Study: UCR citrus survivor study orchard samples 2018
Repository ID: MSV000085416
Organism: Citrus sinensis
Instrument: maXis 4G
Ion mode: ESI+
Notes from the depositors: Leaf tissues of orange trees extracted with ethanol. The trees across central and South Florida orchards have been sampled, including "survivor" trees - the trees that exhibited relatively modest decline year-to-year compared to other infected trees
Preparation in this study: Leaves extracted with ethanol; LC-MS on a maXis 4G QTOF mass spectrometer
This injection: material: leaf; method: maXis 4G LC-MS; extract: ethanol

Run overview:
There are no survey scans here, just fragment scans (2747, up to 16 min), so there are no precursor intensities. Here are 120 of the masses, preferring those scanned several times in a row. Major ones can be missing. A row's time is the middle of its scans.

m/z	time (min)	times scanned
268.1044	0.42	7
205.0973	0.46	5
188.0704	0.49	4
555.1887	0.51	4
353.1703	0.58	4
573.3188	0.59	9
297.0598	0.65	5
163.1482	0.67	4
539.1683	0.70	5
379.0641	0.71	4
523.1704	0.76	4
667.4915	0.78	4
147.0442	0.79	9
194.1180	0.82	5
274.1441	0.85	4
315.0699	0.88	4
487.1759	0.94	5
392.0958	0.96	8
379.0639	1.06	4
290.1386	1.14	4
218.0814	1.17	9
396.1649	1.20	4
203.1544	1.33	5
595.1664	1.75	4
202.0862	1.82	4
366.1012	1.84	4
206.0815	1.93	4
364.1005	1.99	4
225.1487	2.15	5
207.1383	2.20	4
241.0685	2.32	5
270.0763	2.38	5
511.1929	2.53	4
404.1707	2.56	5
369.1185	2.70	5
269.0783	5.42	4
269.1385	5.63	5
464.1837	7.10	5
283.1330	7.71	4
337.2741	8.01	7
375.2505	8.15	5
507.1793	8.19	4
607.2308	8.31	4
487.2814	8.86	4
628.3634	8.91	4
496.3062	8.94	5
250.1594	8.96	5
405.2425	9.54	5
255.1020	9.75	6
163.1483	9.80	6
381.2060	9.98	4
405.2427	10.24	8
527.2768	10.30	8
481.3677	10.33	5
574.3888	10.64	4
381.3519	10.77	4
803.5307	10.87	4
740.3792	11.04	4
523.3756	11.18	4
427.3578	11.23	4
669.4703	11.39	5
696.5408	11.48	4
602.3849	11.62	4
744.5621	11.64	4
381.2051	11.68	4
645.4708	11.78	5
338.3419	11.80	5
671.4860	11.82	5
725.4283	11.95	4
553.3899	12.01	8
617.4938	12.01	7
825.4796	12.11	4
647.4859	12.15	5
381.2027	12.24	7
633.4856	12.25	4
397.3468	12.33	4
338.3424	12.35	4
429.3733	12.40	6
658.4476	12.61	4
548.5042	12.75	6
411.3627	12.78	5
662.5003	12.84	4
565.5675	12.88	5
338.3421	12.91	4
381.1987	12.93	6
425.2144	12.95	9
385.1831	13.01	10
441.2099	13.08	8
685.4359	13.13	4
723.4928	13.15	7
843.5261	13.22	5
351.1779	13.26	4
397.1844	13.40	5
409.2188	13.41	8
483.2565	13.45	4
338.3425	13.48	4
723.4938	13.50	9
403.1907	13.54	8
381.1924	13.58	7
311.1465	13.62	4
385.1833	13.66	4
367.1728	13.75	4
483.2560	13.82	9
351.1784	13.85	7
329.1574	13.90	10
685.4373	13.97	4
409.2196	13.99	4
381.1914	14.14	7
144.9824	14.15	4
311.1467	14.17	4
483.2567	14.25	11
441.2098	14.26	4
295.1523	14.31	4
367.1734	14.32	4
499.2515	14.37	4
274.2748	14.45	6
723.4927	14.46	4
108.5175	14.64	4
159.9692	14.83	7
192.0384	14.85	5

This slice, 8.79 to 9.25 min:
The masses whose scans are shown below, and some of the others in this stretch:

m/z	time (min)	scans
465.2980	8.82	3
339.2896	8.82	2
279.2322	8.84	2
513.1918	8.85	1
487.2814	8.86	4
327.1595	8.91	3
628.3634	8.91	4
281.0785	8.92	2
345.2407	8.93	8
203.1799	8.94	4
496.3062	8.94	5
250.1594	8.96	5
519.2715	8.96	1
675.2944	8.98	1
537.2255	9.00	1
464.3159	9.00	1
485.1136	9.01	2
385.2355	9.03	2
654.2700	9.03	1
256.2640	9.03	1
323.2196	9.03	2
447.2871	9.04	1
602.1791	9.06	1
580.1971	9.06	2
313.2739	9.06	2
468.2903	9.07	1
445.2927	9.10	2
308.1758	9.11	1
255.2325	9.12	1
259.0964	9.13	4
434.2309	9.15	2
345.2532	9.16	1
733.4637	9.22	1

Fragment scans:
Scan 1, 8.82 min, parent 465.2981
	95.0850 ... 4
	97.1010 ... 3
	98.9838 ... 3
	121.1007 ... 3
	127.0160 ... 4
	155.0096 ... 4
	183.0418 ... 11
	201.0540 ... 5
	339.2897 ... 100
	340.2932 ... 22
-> Likely formula C23H45O7P ([M+H]+, ion C23H46O7P+). Class: Glycerophospholipids.
Ranked candidates for C23H45O7P [M+H]+: CCCCCCCCC=CCCCCCCCC(=O)OCC(O)COP(=O)(O)OCC, p=48% | CCCCCCCCC=CCCCCCCCC(=O)OCC(O)COP(=O)(OC)OC, p=19% | something else, p=33%
Peaks: 183.0418 C5H12O5P+ | 339.2897 C21H39O3+ (C2H7O4P lost)

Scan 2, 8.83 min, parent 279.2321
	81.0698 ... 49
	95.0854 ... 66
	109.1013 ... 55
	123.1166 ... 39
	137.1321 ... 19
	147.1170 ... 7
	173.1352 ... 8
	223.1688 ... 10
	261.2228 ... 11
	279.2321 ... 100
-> Probably FA 18:3, C18H30O2, as [M+H]+.
Peaks: 81.0698 C6H9+ (C12H22O2 lost) | 95.0854 C7H11+ (C11H20O2 lost) | 109.1013 C8H13+ (C10H18O2 lost) | 123.1166 C9H15+ (C9H16O2 lost) | 137.1321 C10H17+ (C8H14O2 lost) | 147.1170 C11H15+ (C7H16O2 lost) | 223.1688 C14H23O2+ (C4H8 lost) | 279.2321 precursor

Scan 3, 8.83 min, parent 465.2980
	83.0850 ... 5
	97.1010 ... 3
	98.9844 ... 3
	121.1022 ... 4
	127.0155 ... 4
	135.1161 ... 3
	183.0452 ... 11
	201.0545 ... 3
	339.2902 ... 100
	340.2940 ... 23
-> Likely formula C23H45O7P ([M+H]+, ion C23H46O7P+). Class: Glycerophospholipids.
Ranked candidates for C23H45O7P [M+H]+: CCCCCCCCC=CCCCCCCCC(=O)OCC(O)COP(=O)(O)OCC, p=48% | CCCCCCCCC=CCCCCCCCC(=O)OCC(O)COP(=O)(OC)OC, p=19% | something else, p=33%
Peaks: 83.0850 C6H11+ | 339.2902 C21H39O3+ (C2H7O4P lost)

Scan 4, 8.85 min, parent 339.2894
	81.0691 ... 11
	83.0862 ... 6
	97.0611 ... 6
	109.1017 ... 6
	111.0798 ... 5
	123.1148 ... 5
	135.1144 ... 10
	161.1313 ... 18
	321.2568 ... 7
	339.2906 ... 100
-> Ion formula probably C21H39O3+.

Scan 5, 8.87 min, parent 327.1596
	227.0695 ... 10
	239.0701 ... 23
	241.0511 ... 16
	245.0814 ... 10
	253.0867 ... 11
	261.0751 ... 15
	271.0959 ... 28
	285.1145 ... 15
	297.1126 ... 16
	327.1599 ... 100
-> Likely formula C20H22O4 ([M+H]+, ion C20H23O4+).
Ranked candidates for C20H22O4 [M+H]+: Dentatin, C=CC(C)(C)c1c2c(c(OC)c3ccc(=O)oc13)C=CC(C)(C)O2, p=29% | C=CC(C)(C)c1c(OC)c2c(c3ccc(=O)oc13)OC(C)(C)C=C2, p=17% | something else, p=54%
Peaks: 227.0695 C14H11O3+ (C6H12O lost) | 239.0701 C15H11O3+ (C5H12O lost) | 245.0814 C14H13O4+ (C6H10 lost) | 253.0867 C16H13O3+ (C4H10O lost) | 271.0959 C16H15O4+ (C4H8 lost) | 297.1126 C18H17O4+ (C2H6 lost) | 327.1599 precursor

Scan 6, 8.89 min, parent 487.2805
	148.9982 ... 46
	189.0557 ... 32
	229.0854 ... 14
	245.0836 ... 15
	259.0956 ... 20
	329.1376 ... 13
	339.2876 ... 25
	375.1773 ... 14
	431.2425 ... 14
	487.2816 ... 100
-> Elutes with scan 1, and the two masses fit one molecule, C23H45O7P, as [M+H]+ there and [M+Na]+ here. That would make the ion C23H45NaO7P+.

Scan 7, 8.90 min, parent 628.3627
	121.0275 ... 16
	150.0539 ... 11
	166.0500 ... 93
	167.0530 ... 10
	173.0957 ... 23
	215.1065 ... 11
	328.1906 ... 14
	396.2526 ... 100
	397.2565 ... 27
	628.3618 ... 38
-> Ion formula probably C39H50NO6+.
Peaks: 121.0275 C7H5O2+ | 150.0539 C8H8NO2+ | 166.0500 C8H8NO3+ | 173.0957 C12H13O+ | 215.1065 C14H15O2+ | 328.1906 C20H26NO3+ | 396.2526 C25H34NO3+ | 628.3618 precursor

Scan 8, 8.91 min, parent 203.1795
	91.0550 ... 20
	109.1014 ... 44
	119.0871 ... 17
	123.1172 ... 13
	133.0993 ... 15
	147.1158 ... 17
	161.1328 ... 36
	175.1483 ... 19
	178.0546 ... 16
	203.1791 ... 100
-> Ion formula C15H23+; adduct and structure open.

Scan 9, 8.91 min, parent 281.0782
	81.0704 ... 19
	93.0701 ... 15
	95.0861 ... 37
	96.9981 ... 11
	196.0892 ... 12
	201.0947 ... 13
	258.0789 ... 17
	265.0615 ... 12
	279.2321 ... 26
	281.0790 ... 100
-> Ion formula probably C15H14NaO4+. This scan alone may not settle the call.

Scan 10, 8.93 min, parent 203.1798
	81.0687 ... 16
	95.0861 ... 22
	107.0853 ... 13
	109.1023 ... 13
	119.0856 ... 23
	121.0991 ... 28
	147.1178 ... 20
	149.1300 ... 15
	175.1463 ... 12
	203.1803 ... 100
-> Ion formula C15H23+; adduct and structure open.

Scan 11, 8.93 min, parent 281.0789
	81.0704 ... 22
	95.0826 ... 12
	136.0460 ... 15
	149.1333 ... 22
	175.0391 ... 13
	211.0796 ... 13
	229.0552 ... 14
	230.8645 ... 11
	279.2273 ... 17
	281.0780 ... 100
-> Ion formula probably C15H14NaO4+.

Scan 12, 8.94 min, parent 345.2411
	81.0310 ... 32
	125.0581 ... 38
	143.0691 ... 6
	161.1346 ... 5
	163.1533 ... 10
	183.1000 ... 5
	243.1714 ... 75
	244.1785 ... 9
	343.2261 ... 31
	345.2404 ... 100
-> Ion formula C20H34NaO3+; adduct and structure open.
Ranked candidates for C20H34O3 [M+Na]+: CC(C)CC(=O)OC1CC(C)(C)C2CCC3(C)CC12CCC3O, p=6% | CC(C)CC(=O)OC1CC2(C)OC(C)(C)C1CC1C(C)CCC12, p=6% | CC1=CCC2(C)CCC(O)(C(C)C)C2C(OC(=O)CC(C)C)C1, p=4% | something else, p=84%
Peaks: 81.0310 C3H6NaO+ | 125.0581 C5H10NaO2+ | 183.1000 C8H16NaO3+ (C12H18 lost) | 243.1714 C15H24NaO+ (C5H10O2 lost) | 345.2404 precursor

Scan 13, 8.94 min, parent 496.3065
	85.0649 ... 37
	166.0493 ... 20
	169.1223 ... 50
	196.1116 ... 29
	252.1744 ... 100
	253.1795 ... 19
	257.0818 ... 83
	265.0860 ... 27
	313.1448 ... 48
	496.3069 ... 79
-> Fragments with one fitting formula: 85.0649 C5H9O+. No confident formula. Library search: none.

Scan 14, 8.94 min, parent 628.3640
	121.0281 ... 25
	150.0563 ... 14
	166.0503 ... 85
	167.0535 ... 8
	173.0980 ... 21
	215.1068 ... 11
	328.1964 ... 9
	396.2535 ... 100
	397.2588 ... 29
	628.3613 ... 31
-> Ion formula probably C39H50NO6+.
Peaks: 121.0281 C7H5O2+ | 166.0503 C8H8NO3+ | 215.1068 C14H15O2+ | 396.2535 C25H34NO3+ | 628.3613 precursor

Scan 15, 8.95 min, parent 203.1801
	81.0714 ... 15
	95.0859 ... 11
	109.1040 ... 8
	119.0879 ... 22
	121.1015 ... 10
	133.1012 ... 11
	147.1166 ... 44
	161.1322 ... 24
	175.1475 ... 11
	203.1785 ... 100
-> Ion formula C15H23+; adduct and structure open.
Peaks: 95.0859 C7H11+ (C8H12 lost) | 121.1015 C9H13+ (C6H10 lost) | 133.1012 C10H13+ (C5H10 lost) | 147.1166 C11H15+ (C4H8 lost) | 161.1322 C12H17+ (C3H6 lost) | 175.1475 C13H19+ (C2H4 lost) | 203.1785 precursor

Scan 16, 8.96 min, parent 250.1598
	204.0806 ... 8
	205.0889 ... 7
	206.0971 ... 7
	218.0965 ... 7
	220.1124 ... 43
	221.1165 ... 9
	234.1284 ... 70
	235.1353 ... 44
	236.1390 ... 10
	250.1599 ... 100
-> Ion formula C18H20N+; adduct and structure open.
Peaks: 206.0971 C15H12N+ (C3H8 lost) | 220.1124 C16H14N+ (C2H6 lost) | 234.1284 C17H16N+ (CH4 lost) | 235.1353 C17H17N+• | 250.1599 precursor

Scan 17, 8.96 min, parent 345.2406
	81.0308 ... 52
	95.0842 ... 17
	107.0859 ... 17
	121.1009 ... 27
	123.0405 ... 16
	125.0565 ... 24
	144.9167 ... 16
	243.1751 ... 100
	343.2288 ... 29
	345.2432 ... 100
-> Fragments with one fitting formula: 121.1009 C9H13+, 107.0859 C8H11+. No confident formula. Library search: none.

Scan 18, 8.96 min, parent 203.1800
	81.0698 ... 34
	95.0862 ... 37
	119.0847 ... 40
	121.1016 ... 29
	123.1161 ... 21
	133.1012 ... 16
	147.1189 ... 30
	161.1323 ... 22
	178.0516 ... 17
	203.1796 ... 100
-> Ion formula C15H23+; adduct and structure open.

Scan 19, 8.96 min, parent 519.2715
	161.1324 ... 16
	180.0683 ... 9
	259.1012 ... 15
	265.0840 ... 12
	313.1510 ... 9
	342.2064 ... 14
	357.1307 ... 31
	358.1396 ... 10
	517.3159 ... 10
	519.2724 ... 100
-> Ion formula probably C30H40NaO6+. Another ion of the same compound would help confirm this.

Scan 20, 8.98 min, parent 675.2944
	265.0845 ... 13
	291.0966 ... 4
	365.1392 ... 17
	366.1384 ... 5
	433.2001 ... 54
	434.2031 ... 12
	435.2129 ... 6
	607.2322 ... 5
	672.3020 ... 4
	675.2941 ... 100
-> Ion formula probably C40H44NaO8+.
Peaks: 365.1392 C22H21O5+ | 435.2129 C25H32NaO5+ | 675.2941 precursor

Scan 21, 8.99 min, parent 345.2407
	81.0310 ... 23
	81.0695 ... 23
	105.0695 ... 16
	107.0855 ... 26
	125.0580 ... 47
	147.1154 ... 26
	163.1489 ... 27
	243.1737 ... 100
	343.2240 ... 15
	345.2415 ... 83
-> Likely formula C20H34O3 ([M+Na]+, ion C20H34NaO3+).
Ranked candidates for C20H34O3 [M+Na]+: CC(C)CC(=O)OC1CC2(C)OC(C)(C)C1CC1C(C)CCC12, p=11% | CC1=CCC2(C)CCC(O)(C(C)C)C2C(OC(=O)CC(C)C)C1, p=5% | CCC(C)C(=O)OC(C)(C)C12CC3CC(C1)C(C(C)(C)O)(C3)C2, p=4% | something else, p=80%
Peaks: 81.0310 C3H6NaO+ | 81.0695 C6H9+ | 105.0695 C8H9+ | 107.0855 C8H11+ | 125.0580 C5H10NaO2+ | 163.1489 C12H19+ (C8H15NaO3 lost) | 243.1737 C17H23O+ | 345.2415 precursor

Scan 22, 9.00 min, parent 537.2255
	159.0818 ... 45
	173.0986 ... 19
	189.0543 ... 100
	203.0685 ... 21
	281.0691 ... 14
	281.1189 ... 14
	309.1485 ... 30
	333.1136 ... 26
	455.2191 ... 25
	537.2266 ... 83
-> No confident formula. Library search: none.

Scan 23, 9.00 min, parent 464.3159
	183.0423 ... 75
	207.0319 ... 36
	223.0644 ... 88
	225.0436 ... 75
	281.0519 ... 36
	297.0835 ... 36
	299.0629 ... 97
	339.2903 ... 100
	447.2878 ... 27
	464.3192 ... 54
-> Precursor loses NH3 to 447.2878. No confident formula. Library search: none.

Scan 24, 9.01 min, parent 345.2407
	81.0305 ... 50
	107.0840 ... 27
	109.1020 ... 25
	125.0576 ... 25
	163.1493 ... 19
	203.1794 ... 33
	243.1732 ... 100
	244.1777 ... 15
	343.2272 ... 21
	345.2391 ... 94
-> Likely formula C20H34O3 ([M+Na]+, ion C20H34NaO3+).
Ranked candidates for C20H34O3 [M+Na]+: CC(C)CC(=O)OC1CC2(C)OC(C)(C)C1CC1C(C)CCC12, p=11% | CC1=CCC2(C)CCC(O)(C(C)C)C2C(OC(=O)CC(C)C)C1, p=5% | CCC(C)C(=O)OC(C)(C)C12CC3CC(C1)C(C(C)(C)O)(C3)C2, p=4% | something else, p=80%
Peaks: 81.0305 C3H6NaO+ | 109.1020 C8H13+ | 125.0576 C5H10NaO2+ | 203.1794 C15H23+ (C5H11NaO3 lost) | 243.1732 C17H23O+ | 345.2391 precursor

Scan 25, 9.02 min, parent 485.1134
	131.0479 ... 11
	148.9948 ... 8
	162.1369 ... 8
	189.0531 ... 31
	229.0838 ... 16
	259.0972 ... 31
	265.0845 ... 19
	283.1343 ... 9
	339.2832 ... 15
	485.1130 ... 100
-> Ion formula probably C23H21F3N2NaO3S+. Another ion of the same compound would help confirm this.
Peaks: 131.0479 C4H9FNaO2+ | 189.0531 C9H10NaO3+ | 485.1130 precursor

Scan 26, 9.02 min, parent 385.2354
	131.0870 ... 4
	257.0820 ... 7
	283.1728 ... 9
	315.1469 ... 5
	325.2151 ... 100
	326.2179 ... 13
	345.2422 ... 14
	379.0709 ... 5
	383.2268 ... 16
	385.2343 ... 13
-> Likely formula C22H34O4 ([M+Na]+, ion C22H34NaO4+).
Ranked candidates for C22H34O4 [M+Na]+: Rotundifuran, CC(=O)OC1CC(C)C(O)(CCc2ccoc2)C2(C)CCCC(C)(C)C12, p=10% | something else, p=90%
Peaks: 345.2422 C22H33O3+ (HNaO lost) | 385.2343 precursor

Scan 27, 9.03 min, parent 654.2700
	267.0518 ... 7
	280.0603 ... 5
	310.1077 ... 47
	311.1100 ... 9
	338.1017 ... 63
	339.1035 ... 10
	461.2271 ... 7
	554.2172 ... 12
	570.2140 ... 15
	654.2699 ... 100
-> Candidate ion formulas, none certain: C26H44N3O16+ 0.12. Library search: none.

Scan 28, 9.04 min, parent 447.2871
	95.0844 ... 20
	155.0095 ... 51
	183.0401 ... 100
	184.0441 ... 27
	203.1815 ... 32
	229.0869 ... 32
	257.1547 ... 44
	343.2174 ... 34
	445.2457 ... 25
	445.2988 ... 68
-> Ion formula probably C25H39N2O5+. This scan alone may not settle the call. Much of the strong signal is not assigned to this ion.

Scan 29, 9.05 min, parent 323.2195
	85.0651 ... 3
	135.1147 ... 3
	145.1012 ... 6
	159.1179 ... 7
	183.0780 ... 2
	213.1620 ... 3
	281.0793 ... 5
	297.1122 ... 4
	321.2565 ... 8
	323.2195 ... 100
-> Ion formula probably C17H32NaO4+. Another ion of the same compound would help confirm this.

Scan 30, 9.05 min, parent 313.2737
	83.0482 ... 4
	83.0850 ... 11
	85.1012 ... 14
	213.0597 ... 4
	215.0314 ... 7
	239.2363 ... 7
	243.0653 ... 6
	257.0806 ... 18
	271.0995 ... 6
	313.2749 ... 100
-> Ion formula probably C19H37O3+.

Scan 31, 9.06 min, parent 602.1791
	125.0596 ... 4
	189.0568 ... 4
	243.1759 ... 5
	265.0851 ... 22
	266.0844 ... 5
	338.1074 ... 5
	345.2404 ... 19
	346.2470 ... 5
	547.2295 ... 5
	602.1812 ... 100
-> Ion formula probably C34H29NNaO8+. Another ion of the same compound would help confirm this.

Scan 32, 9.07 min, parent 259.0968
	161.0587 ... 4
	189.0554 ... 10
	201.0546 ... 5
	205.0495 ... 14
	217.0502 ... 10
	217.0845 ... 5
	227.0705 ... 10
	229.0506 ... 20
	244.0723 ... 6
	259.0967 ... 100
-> Likely formula C15H14O4 ([M+H]+, ion C15H15O4+). Class: Coumarins and derivatives.
Ranked candidates for C15H14O4 [M+H]+: Xanthoxyletin, COc1c2c(cc3oc(=O)ccc13)OC(C)(C)C=C2, p=24% | 5-Methoxyseselin, COc1cc2c(c3oc(=O)ccc13)C=CC(C)(C)O2, p=7% | something else, p=69%
Peaks: 161.0587 C10H9O2+ (C5H6O2 lost) | 189.0554 C11H9O3+ (C4H6O lost) | 201.0546 C12H9O3+ (C3H6O lost) | 205.0495 C11H9O4+ (C4H6 lost) | 217.0502 C12H9O4+ (C3H6 lost) | 227.0705 C14H11O3+ (CH4O lost) | 229.0506 C13H9O4+ (C2H6 lost) | 244.0723 C14H12O4+• | 259.0967 precursor

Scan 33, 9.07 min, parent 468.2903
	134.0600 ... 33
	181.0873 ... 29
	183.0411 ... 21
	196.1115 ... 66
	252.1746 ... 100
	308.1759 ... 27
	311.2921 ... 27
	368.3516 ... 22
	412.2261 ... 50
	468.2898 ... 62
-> Precursor loses C4H8 to 412.2261. No confident formula. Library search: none.

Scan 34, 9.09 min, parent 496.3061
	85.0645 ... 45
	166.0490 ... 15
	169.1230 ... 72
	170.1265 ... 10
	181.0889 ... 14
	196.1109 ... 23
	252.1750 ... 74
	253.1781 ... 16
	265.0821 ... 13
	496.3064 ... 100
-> Fragments with one fitting formula: 169.1230 C10H17O2+. No confident formula. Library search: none.

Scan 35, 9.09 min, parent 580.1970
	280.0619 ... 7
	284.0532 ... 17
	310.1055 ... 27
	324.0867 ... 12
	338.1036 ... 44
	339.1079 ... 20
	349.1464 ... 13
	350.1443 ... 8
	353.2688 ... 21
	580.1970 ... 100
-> Likely formula C34H29NO8 ([M+H]+, ion C34H30NO8+).
Peaks: 284.0532 C12H12O8+• | 310.1055 C18H16NO4+ | 324.0867 C18H14NO5+ | 338.1036 C19H16NO5+ | 349.1464 C25H19NO+• | 580.1970 precursor

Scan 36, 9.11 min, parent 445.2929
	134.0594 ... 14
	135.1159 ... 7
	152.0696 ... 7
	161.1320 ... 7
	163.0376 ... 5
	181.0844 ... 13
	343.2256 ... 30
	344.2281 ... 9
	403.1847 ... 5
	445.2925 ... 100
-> Likely formula C25H42O5 ([M+Na]+, ion C25H42NaO5+).
Peaks: 135.1159 C10H15+ | 161.1320 C12H17+ | 181.0844 C8H14NaO3+ | 445.2925 precursor

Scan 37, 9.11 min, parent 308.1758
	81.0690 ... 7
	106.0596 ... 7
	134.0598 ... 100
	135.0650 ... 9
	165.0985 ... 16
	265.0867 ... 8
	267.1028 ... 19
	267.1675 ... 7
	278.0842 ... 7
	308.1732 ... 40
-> Likely formula C19H21N3O ([M+H]+, ion C19H22N3O+).
Ranked candidates for C19H21N3O [M+H]+: Evodiamide, CNc1ccccc1C(=O)N(C)CCc1c[nH]c2ccccc12, p=14% | something else, p=86%
Peaks: 81.0690 C6H9+ | 134.0598 C8H8NO+ (C11H14N2 lost) | 308.1732 precursor

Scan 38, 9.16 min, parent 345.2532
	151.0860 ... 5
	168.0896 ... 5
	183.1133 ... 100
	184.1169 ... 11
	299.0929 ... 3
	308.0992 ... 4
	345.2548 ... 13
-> Candidate ion formulas, none certain: C21H33N2O2+ 0.72. If right, neutral C21H32N2O2, [M+H]+. Assuming C21H33N2O2+: peaks explained: 183.1133 C9H15N2O2+, 151.0860 C8H11N2O+. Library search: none.

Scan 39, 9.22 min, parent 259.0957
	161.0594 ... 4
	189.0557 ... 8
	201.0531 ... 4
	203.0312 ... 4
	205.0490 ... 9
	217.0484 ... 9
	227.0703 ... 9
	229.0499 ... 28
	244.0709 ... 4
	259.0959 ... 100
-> Ion formula probably C15H15O4+. May be an in-source fragment.
Peaks: 161.0594 C10H9O2+ (C5H6O2 lost) | 205.0490 C11H9O4+ (C4H6 lost) | 217.0484 C12H9O4+ (C3H6 lost) | 227.0703 C14H11O3+ (CH4O lost) | 229.0499 C13H9O4+ (C2H6 lost) | 259.0959 precursor

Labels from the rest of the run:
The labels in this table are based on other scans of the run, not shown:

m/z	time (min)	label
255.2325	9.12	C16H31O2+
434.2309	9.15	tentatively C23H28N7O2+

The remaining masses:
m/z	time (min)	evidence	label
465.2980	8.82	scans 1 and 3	probably C23H45O7P [M+H]+
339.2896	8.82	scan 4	tentatively C21H39O3+
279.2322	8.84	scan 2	likely FA 18:3, C18H30O2 [M+H]+
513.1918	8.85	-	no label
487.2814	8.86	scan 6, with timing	probably [M+Na]+ of the molecule that gives 465.2980 (C23H45O7P)
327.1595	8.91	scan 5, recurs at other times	probably C20H22O4 [M+H]+ (perhaps background, or a peak's tail)
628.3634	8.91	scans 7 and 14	tentatively C39H50NO6+
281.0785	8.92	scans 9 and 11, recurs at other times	tentatively C15H14NaO4+ (perhaps background, or a peak's tail)
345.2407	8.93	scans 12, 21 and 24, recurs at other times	probably C20H34O3 [M+Na]+ (perhaps background, or a peak's tail)
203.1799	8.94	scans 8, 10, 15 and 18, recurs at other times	probably C15H23+ (perhaps background, or a peak's tail)
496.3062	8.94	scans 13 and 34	no label
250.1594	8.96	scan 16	C18H20N+
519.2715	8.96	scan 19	tentatively C30H40NaO6+
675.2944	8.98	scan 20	tentatively C40H44NaO8+
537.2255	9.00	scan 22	no label
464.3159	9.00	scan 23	no label
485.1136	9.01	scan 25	tentatively C23H21F3N2NaO3S+
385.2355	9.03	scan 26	probably C22H34O4 [M+Na]+
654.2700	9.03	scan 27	no label
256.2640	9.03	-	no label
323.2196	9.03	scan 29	tentatively C17H32NaO4+
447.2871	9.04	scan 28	tentatively C25H39N2O5+ (the spectrum may be mixed)
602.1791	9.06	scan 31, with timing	probably [M+Na]+ of the molecule that gives 580.1971 (C34H29NO8)
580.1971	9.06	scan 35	probably C34H29NO8 [M+H]+
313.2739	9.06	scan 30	tentatively C19H37O3+
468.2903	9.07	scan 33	no label
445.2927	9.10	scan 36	probably C25H42O5 [M+Na]+
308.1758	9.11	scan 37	probably C19H21N3O [M+H]+
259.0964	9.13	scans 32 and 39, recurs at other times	probably C15H14O4 [M+H]+ (perhaps background, or a peak's tail)
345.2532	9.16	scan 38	no label
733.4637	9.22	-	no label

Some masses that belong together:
- At 8.82 min, 2 masses probably come from one molecule, C23H45O7P: 465.2980 [M+H]+ and 487.2814 [M+Na]+.
- At 9.06 min, 2 masses probably come from one molecule, C34H29NO8: 580.1971 [M+H]+ and 602.1791 [M+Na]+.